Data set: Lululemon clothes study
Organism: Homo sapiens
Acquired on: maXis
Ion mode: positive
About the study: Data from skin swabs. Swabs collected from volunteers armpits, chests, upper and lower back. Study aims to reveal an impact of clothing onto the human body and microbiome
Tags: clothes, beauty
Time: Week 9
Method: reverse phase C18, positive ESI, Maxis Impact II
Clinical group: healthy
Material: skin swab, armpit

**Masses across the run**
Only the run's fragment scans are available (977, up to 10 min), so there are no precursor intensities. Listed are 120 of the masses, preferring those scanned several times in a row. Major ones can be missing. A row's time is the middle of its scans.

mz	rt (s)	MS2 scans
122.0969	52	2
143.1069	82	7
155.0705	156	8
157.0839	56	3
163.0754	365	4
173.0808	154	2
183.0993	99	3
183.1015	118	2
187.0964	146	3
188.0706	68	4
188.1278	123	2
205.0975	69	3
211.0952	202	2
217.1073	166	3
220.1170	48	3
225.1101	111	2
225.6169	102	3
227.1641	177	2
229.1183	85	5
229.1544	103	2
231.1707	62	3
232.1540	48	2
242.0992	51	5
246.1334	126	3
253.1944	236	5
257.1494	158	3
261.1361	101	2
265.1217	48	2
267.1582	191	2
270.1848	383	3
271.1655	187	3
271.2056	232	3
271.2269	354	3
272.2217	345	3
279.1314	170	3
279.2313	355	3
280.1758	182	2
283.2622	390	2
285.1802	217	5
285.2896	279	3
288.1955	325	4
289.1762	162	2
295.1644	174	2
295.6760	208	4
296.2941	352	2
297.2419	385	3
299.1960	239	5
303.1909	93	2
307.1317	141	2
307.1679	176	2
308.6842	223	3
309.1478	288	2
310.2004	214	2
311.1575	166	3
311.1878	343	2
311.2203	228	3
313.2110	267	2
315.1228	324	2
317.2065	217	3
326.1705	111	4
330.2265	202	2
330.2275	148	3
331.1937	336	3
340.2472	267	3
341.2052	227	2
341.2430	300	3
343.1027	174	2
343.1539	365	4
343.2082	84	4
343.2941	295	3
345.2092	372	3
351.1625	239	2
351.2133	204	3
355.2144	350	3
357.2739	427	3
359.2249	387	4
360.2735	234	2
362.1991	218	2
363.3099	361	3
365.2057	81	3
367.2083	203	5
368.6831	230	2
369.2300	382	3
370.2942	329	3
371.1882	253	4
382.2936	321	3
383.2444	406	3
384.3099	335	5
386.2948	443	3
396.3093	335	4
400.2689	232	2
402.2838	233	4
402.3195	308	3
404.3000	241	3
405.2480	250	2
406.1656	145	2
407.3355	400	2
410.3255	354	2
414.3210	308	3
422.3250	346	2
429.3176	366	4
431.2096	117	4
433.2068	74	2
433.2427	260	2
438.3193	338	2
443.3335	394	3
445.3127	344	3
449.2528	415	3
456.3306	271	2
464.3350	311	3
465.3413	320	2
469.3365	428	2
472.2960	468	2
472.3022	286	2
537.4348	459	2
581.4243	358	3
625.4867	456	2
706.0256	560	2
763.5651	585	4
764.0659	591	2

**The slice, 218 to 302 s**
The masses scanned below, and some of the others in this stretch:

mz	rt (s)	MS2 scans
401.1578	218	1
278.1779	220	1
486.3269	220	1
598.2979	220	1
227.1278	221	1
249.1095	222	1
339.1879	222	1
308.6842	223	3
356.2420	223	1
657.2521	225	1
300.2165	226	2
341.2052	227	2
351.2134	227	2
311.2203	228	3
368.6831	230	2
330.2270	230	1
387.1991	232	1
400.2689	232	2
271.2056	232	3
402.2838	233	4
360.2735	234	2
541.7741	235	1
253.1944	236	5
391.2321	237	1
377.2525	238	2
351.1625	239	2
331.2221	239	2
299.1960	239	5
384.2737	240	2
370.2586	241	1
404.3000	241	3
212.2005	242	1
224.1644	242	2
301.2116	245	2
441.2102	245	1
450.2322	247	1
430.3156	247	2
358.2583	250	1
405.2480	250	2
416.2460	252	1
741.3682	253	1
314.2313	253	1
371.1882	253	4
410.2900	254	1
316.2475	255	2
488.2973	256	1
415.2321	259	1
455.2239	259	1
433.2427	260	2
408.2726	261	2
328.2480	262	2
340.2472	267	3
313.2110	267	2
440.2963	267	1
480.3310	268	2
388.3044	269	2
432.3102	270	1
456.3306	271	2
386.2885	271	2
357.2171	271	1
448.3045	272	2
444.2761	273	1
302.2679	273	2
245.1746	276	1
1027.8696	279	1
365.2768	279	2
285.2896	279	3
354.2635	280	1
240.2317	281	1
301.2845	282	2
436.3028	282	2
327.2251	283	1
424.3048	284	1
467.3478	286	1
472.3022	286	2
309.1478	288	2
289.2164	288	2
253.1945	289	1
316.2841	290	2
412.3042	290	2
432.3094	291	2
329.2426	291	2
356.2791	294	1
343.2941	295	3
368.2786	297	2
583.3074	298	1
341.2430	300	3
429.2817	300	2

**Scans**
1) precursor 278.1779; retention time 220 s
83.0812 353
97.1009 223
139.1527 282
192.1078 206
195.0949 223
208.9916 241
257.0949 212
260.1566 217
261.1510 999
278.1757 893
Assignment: Composition C13H28NO3S+; not identified further. A better scan would help confirm this.

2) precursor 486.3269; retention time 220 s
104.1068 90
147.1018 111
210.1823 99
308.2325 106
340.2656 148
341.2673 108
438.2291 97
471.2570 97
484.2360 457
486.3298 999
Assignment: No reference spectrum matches. No confident formula. Small ions: 104.1068 C5H14NO+. Often a marker: 104.1068 (choline); isomers are possible.

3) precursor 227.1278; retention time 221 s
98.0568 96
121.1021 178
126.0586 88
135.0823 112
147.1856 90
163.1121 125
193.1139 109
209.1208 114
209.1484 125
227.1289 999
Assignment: Tentative composition C12H19O4+.

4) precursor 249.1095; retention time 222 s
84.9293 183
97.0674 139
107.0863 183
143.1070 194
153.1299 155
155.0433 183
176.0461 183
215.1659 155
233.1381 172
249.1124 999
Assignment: Composition C12H18NaO4+; not identified further. This ion alone may not settle the call. Some main peaks are unassigned, so the spectrum may be mixed.

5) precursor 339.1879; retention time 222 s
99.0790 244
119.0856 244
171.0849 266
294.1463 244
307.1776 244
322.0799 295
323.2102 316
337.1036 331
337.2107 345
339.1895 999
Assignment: Composition C15H28N2NaO5+; not identified further. This ion alone may not settle the call.

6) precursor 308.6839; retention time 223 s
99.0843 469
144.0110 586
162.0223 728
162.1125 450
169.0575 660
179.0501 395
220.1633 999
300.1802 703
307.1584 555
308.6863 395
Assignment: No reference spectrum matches. No confident formula.

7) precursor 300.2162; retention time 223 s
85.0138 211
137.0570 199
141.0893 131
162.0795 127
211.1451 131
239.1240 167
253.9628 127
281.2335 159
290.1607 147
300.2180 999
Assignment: Tentative composition C16H30NO4+. A better scan would help confirm this. Some main peaks are unassigned, so the spectrum may be mixed.

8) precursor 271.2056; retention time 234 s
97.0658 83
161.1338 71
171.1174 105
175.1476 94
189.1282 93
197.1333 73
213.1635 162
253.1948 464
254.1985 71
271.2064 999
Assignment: Composition C19H27O+; not identified further. Class: Steroids and steroid derivatives.
Annotated peaks: 97.0658 = C6H9O+ (loss of C13H18); 161.1338 = C12H17+ (loss of C7H10O); 171.1174 = C13H15+ (loss of C6H12O); 175.1476 = C13H19+ (loss of C6H8O); 189.1282 = C13H17O+ (loss of C6H10); 197.1333 = C15H17+ (loss of C4H10O); 213.1635 = C16H21+ (loss of C3H6O); 253.1948 = C19H25+ (loss of H2O); 271.2064 = precursor

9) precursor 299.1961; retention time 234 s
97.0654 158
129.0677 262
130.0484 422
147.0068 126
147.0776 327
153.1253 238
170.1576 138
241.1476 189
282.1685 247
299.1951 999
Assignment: Composition C15H27N2O4+; not identified further. Class: Carboxylic acids and derivatives.
Annotated peaks: 97.0654 = C6H9O+; 129.0677 = C5H9N2O2+ (loss of C10H18O2); 130.0484 = C5H8NO3+ (loss of C10H19NO); 147.0776 = C5H11N2O3+ (loss of C10H16O); 282.1685 = C15H24NO4+ (loss of NH3); 299.1951 = precursor

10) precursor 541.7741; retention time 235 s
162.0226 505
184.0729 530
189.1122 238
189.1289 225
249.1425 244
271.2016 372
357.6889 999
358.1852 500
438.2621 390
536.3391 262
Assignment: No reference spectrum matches. No confident formula.

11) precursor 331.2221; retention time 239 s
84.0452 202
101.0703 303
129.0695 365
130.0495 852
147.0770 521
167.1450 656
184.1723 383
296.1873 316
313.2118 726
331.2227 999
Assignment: Ion C16H31N2O5+, likely [M+H]+ of C16H30N2O5; structure open. Class: Carboxylic acids and derivatives.
Annotated peaks: 84.0452 = C4H6NO+; 101.0703 = C4H9N2O+; 129.0695 = C10H9+; 130.0495 = C5H8NO3+; 147.0770 = C5H11N2O3+ (loss of C11H20O2); 167.1450 = C11H19O+ (loss of C5H12N2O4); 296.1873 = C16H26NO4+ (loss of H2O + NH3); 313.2118 = C16H29N2O4+ (loss of H2O); 331.2227 = precursor

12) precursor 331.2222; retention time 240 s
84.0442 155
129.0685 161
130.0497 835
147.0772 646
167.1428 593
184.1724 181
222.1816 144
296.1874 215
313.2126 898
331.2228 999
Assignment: Ion C16H31N2O5+, likely [M+H]+ of C16H30N2O5; structure open. Class: Carboxylic acids and derivatives.
Annotated peaks: 84.0442 = C4H6NO+; 129.0685 = C10H9+; 130.0497 = C5H8NO3+; 147.0772 = C5H11N2O3+ (loss of C11H20O2); 167.1428 = C11H19O+ (loss of C5H12N2O4); 296.1874 = C16H26NO4+ (loss of H2O + NH3); 313.2126 = C16H29N2O4+ (loss of H2O); 331.2228 = precursor

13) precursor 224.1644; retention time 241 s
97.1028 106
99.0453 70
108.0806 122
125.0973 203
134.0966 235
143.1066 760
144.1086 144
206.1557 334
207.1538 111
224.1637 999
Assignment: Ion C13H22NO2+, likely [M+H]+ of C13H21NO2; structure open.
Annotated peaks: 97.1028 = C7H13+ (loss of C6H9NO2); 99.0453 = C5H7O2+ (loss of C8H15N); 108.0806 = C7H10N+ (loss of C6H12O2); 125.0973 = C8H13O+ (loss of C5H9NO); 134.0966 = C9H12N+ (loss of C4H10O2); 143.1066 = C8H15O2+ (loss of C5H7N); 206.1557 = C13H20NO+ (loss of H2O); 224.1637 = precursor

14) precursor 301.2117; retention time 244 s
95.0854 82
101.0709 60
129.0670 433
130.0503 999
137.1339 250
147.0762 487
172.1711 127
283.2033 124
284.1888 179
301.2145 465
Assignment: Ion C15H29N2O4+, likely [M+H]+ of C15H28N2O4; structure open. Class: Carboxylic acids and derivatives.
Annotated peaks: 95.0854 = C7H11+; 101.0709 = C4H9N2O+; 129.0670 = C5H9N2O2+ (loss of C10H20O2); 130.0503 = C5H8NO3+ (loss of C10H21NO); 137.1339 = C10H17+ (loss of C5H12N2O4); 147.0762 = C5H11N2O3+ (loss of C10H18O); 172.1711 = C10H22NO+ (loss of C5H7NO3); 283.2033 = C15H27N2O3+ (loss of H2O); 284.1888 = C15H26NO4+ (loss of NH3); 301.2145 = precursor

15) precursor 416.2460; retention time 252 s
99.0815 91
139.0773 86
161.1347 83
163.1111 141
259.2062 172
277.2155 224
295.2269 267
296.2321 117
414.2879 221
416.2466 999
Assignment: Ion C21H38NO5S+, likely [M+H]+ of C21H37NO5S; structure open. Class: Fatty Acyls.
Annotated peaks: 99.0815 = C6H11O+; 139.0773 = C8H11O2+; 161.1347 = C9H21S+; 163.1111 = C11H15O+; 277.2155 = C18H29O2+ (loss of C3H9NO3S); 295.2269 = C18H31O3+ (loss of C3H7NO2S); 416.2466 = precursor

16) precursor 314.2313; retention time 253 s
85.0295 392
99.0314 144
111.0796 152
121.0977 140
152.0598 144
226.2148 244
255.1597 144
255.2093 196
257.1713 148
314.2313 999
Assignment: Lipid: CAR 10:1 (C17H31NO4, [M+H]+).
Annotated peaks: 85.0295 = C4H5O2+; 111.0796 = C7H11O+; 226.2148 = C14H28NO+ (loss of C3H4O3); 255.1597 = C14H23O4+ (loss of C3H9N); 314.2313 = precursor

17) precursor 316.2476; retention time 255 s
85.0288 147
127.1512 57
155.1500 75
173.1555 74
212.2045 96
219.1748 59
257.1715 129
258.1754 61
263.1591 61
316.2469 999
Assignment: acylcarnitine; CAR 10:0; C17H33NO4; [M+H]+.
Annotated peaks: 85.0288 = C4H5O2+; 173.1555 = C10H21O2+ (loss of C7H13NO2); 219.1748 = C15H23O+; 316.2469 = precursor

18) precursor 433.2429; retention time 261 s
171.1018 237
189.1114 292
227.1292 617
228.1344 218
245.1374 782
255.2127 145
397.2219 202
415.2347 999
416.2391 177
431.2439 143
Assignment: Tentative composition C21H37O9+.
Annotated peaks: 171.1018 = C9H15O3+; 189.1114 = C9H17O4+; 227.1292 = C12H19O4+; 245.1374 = C12H21O5+ (loss of C9H16O4); 255.2127 = C19H27+; 397.2219 = C21H33O7+ (loss of 2 H2O); 415.2347 = C21H35O8+ (loss of H2O)

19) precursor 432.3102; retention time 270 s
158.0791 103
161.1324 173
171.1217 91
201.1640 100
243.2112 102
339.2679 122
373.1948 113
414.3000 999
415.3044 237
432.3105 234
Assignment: Composition C26H42NO4+; not identified further.
Annotated peaks: 161.1324 = C12H17+; 201.1640 = C15H21+; 243.2112 = C18H27+ (loss of C8H15NO4); 339.2679 = C24H35O+ (loss of C2H7NO3); 414.3000 = C26H40NO3+ (loss of H2O); 432.3105 = precursor

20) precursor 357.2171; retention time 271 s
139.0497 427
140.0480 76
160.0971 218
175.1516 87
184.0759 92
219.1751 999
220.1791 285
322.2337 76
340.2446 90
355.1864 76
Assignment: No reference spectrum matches. Tentative formulas, best first: C21H29N2O3+, score 0.33.

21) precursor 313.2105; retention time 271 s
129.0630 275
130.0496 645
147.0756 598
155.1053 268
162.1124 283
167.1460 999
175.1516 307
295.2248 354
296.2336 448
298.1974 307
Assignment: Composition C16H29N2O4+; not identified further. A better scan would help confirm this. Some main peaks are unassigned, so the spectrum may be mixed.

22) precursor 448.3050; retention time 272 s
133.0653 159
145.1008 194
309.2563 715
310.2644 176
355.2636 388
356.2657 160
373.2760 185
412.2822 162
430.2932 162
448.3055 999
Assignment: Composition C26H42NO5+; not identified further. Class: Steroids and steroid derivatives.
Annotated peaks: 133.0653 = C9H9O+; 145.1008 = C11H13+; 309.2563 = C23H33+ (loss of C3H9NO5); 355.2636 = C24H35O2+ (loss of C2H7NO3); 373.2760 = C24H37O3+ (loss of C2H5NO2); 412.2822 = C26H38NO3+ (loss of 2 H2O); 430.2932 = C26H40NO4+ (loss of H2O); 448.3055 = precursor

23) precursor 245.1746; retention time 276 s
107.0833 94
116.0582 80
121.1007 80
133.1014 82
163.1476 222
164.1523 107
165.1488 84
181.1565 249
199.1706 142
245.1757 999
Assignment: Tentative composition C13H25O4+.

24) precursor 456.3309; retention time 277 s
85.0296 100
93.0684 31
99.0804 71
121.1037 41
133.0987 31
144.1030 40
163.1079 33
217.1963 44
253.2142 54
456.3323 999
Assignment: Lipid: CAR 18:2;O2 (C25H45NO6, [M+H]+).
Annotated peaks: 85.0296 = C4H5O2+; 93.0684 = C7H9+; 99.0804 = C6H11O+; 144.1030 = C7H14NO2+; 217.1963 = C16H25+; 253.2142 = C16H29O2+; 456.3323 = precursor

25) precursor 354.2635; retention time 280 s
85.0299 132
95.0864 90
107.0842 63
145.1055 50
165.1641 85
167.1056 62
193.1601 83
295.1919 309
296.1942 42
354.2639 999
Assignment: Level 3: CAR 13:2 | C20H35NO4 | [M+H]+.
Annotated peaks: 85.0299 = C4H5O2+; 95.0864 = C7H11+; 107.0842 = C8H11+; 165.1641 = C12H21+ (loss of C8H15NO4); 167.1056 = C10H15O2+ (loss of C10H21NO2); 193.1601 = C13H21O+ (loss of C7H15NO3); 295.1919 = C17H27O4+ (loss of C3H9N); 354.2639 = precursor

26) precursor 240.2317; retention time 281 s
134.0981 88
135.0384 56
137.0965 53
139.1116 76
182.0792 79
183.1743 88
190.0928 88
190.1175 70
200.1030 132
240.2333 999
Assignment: Tentative composition C15H30NO+. A better scan would help confirm this.

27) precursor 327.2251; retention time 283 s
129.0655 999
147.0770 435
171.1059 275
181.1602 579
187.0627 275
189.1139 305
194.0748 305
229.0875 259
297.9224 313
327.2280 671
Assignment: Tentative composition C17H31N2O4+. A better scan would help confirm this.
Annotated peaks: 129.0655 = C5H9N2O2+ (loss of C12H22O2); 147.0770 = C5H11N2O3+ (loss of C12H20O); 181.1602 = C12H21O+ (loss of C5H10N2O3); 189.1139 = C9H17O4+ (loss of C8H14N2); 327.2280 = precursor

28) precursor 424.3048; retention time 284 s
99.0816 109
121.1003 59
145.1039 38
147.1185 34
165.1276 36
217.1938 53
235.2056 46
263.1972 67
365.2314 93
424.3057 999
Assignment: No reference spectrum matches. No confident formula. Neutral losses: C3H9N to 365.2314.

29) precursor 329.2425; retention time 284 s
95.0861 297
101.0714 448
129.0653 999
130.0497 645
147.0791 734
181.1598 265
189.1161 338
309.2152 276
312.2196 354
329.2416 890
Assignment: Tentative composition C17H33N2O4+. Class: Carboxylic acids and derivatives.
Annotated peaks: 95.0861 = C7H11+; 101.0714 = C4H9N2O+; 129.0653 = C5H9N2O2+; 130.0497 = C5H8NO3+ (loss of C12H25NO); 147.0791 = C10H11O+; 181.1598 = C12H21O+ (loss of C5H12N2O3); 312.2196 = C17H30NO4+ (loss of NH3); 329.2416 = precursor

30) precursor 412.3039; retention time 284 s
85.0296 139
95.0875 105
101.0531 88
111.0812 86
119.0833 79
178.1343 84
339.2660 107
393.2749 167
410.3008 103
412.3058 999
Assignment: Tentative composition C23H42NO5+. A better scan would help confirm this.

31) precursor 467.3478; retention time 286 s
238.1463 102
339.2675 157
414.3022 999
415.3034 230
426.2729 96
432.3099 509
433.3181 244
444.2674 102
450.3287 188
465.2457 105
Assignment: Ion C26H47N2O5+, likely [M+NH4]+ of C26H43NO5; structure open. Class: Steroids and steroid derivatives.
Annotated peaks: 414.3022 = C26H40NO3+ (loss of 2 H2O + NH3); 432.3099 = C26H42NO4+ (loss of H2O + NH3)

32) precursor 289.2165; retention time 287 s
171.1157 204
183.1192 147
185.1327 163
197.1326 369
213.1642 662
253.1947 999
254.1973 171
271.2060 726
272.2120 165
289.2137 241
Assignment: Ion C19H29O2+, likely [M+H]+ of C19H28O2; structure open.
Annotated peaks: 171.1157 = C13H15+ (loss of C6H14O2); 185.1327 = C14H17+ (loss of C5H12O2); 213.1642 = C16H21+ (loss of C3H8O2); 253.1947 = C19H25+ (loss of 2 H2O); 271.2060 = C19H27O+ (loss of H2O); 289.2137 = precursor
Ranked candidates for C19H28O2 [M+H]+: Dehydroepiandrosterone, CC12CCC3C(CC=C4CC(O)CCC43C)C1CCC2=O: 13%; other: 87%

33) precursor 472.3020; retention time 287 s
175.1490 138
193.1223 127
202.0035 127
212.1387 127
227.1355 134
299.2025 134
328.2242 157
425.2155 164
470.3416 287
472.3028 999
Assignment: Comes out with scan 31, and the two masses fit one molecule, C26H43NO5, as [M+NH4]+ there and [M+Na]+ here. That would make the ion C26H43NNaO5+.
Annotated peaks: 175.1490 = C13H19+; 193.1223 = C12H17O2+; 299.2025 = C20H27O2+; 472.3028 = precursor
Ranked candidates for C26H43NO5 [M+Na]+: glycodeoxycholic acid, CC(CCC(=O)NCC(=O)O)C1CCC2C3CCC4CC(O)CCC4(C)C3CC(O)C12C: 17%; Glycohyodeoxycholic acid, CC(CCC(=O)NCC(=O)O)C1CCC2C3CC(O)C4CC(O)CCC4(C)C3CCC12C: 7%; other: 76%

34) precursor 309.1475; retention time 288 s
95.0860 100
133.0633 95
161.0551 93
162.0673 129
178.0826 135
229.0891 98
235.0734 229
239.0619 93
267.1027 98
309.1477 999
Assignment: Tentative composition C20H21O3+. A better scan would help confirm this.

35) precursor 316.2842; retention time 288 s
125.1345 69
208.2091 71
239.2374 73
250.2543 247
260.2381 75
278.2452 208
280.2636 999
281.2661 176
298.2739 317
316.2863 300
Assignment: Composition C18H38NO3+; not identified further.
Annotated peaks: 239.2374 = C16H31O+ (loss of C2H7NO2); 250.2543 = C17H32N+; 280.2636 = C18H34NO+ (loss of 2 H2O); 298.2739 = C18H36NO2+ (loss of H2O); 316.2863 = precursor
Ranked candidates for C18H37NO3 [M+H]+: Prosopine, CC(O)CCCCCCCCCCC1CCC(O)C(CO)N1: 10%; other: 90%

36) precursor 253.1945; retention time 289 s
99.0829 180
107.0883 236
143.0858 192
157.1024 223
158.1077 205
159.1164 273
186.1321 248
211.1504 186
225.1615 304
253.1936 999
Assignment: Composition C19H25+; not identified further. This ion alone may not settle the call. Some main peaks are unassigned, so the spectrum may be mixed.

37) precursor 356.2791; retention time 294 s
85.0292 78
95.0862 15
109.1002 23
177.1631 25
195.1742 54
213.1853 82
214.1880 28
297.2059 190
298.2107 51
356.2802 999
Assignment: Composition C20H38NO4+; not identified further. Class: Fatty Acyls.
Annotated peaks: 85.0292 = C4H5O2+; 95.0862 = C7H11+; 109.1002 = C8H13+; 177.1631 = C13H21+ (loss of C7H17NO4); 195.1742 = C13H23O+ (loss of C7H15NO3); 213.1853 = C13H25O2+ (loss of C7H13NO2); 297.2059 = C17H29O4+ (loss of C3H9N); 356.2802 = precursor

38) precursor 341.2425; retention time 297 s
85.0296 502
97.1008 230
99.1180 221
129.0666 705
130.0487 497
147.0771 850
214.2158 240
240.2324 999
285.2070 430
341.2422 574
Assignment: Composition C18H33N2O4+; not identified further.
Annotated peaks: 85.0296 = C4H5O2+; 97.1008 = C7H13+; 99.1180 = C7H15+; 129.0666 = C5H9N2O2+; 130.0487 = C5H8NO3+; 147.0771 = C5H11N2O3+ (loss of C13H22O); 214.2158 = C13H28NO+ (loss of C5H5NO3); 240.2324 = C15H30NO+ (loss of C3H3NO3); 285.2070 = C16H29O4+ (loss of C2H4N2); 341.2422 = precursor

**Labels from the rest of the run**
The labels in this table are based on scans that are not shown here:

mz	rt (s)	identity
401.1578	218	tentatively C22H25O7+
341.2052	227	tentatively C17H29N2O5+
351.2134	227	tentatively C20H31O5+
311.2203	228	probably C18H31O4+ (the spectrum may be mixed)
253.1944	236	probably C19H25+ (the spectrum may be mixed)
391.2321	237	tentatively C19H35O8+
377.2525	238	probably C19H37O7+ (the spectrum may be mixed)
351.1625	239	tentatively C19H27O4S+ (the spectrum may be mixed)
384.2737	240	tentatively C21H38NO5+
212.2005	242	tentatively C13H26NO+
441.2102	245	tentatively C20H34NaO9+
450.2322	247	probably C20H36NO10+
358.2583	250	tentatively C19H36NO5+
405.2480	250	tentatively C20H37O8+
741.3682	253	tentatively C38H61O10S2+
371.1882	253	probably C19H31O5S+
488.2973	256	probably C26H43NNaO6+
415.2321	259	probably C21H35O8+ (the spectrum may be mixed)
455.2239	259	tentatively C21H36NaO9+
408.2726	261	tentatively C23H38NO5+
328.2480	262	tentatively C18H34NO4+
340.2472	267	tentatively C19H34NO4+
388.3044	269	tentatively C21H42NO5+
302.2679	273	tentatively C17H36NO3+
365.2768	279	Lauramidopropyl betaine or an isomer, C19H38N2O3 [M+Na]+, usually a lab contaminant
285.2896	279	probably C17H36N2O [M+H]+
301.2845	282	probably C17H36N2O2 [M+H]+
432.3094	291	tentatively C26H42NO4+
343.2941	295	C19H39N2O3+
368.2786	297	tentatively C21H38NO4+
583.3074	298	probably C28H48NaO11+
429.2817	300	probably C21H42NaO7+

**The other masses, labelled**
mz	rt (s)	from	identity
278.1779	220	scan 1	probably C13H28NO3S+
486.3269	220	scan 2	unlabelled
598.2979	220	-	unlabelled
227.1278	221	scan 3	tentatively C12H19O4+
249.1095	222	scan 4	probably C12H18NaO4+ (the spectrum may be mixed)
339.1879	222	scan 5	probably C15H28N2NaO5+
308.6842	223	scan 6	unlabelled
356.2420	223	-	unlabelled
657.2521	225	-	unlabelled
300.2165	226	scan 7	tentatively C16H30NO4+ (the spectrum may be mixed)
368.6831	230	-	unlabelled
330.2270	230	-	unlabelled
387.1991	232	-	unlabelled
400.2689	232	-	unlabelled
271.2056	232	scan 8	C19H27O+
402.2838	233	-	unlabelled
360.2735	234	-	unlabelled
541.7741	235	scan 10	unlabelled
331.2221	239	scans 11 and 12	probably C16H30N2O5 [M+H]+
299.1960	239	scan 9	C15H27N2O4+
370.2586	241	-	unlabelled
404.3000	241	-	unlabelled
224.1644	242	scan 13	probably C13H21NO2 [M+H]+
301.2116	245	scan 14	probably C15H28N2O4 [M+H]+
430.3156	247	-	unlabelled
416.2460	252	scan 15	probably C21H37NO5S [M+H]+
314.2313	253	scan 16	CAR 10:1, C17H31NO4 [M+H]+
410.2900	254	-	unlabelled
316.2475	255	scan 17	CAR 10:0, C17H33NO4 [M+H]+
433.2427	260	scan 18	tentatively C21H37O9+
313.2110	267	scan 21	probably C16H29N2O4+ (the spectrum may be mixed)
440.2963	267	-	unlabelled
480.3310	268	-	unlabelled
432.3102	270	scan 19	C26H42NO4+
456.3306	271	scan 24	CAR 18:2;O2, C25H45NO6 [M+H]+
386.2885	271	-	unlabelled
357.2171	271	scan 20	unlabelled
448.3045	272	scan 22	C26H42NO5+
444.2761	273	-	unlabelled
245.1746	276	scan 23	tentatively C13H25O4+
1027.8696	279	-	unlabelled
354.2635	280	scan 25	CAR 13:2, C20H35NO4 [M+H]+
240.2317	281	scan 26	tentatively C15H30NO+
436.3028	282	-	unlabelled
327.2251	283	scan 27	tentatively C17H31N2O4+
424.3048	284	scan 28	unlabelled
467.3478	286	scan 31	probably C26H43NO5 [M+NH4]+
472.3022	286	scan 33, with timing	probably [M+Na]+ of the molecule that gives 467.3478 (C26H43NO5)
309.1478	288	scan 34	tentatively C20H21O3+
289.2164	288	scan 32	probably C19H28O2 [M+H]+
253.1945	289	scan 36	probably C19H25+ (the spectrum may be mixed)
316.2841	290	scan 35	C18H38NO3+
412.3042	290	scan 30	tentatively C23H42NO5+
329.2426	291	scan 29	tentatively C17H33N2O4+
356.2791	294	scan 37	C20H38NO4+
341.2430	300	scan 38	C18H33N2O4+

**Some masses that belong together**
- At 286 s, 2 masses probably come from one molecule, C26H43NO5: 467.3478 [M+NH4]+ and 472.3022 [M+Na]+.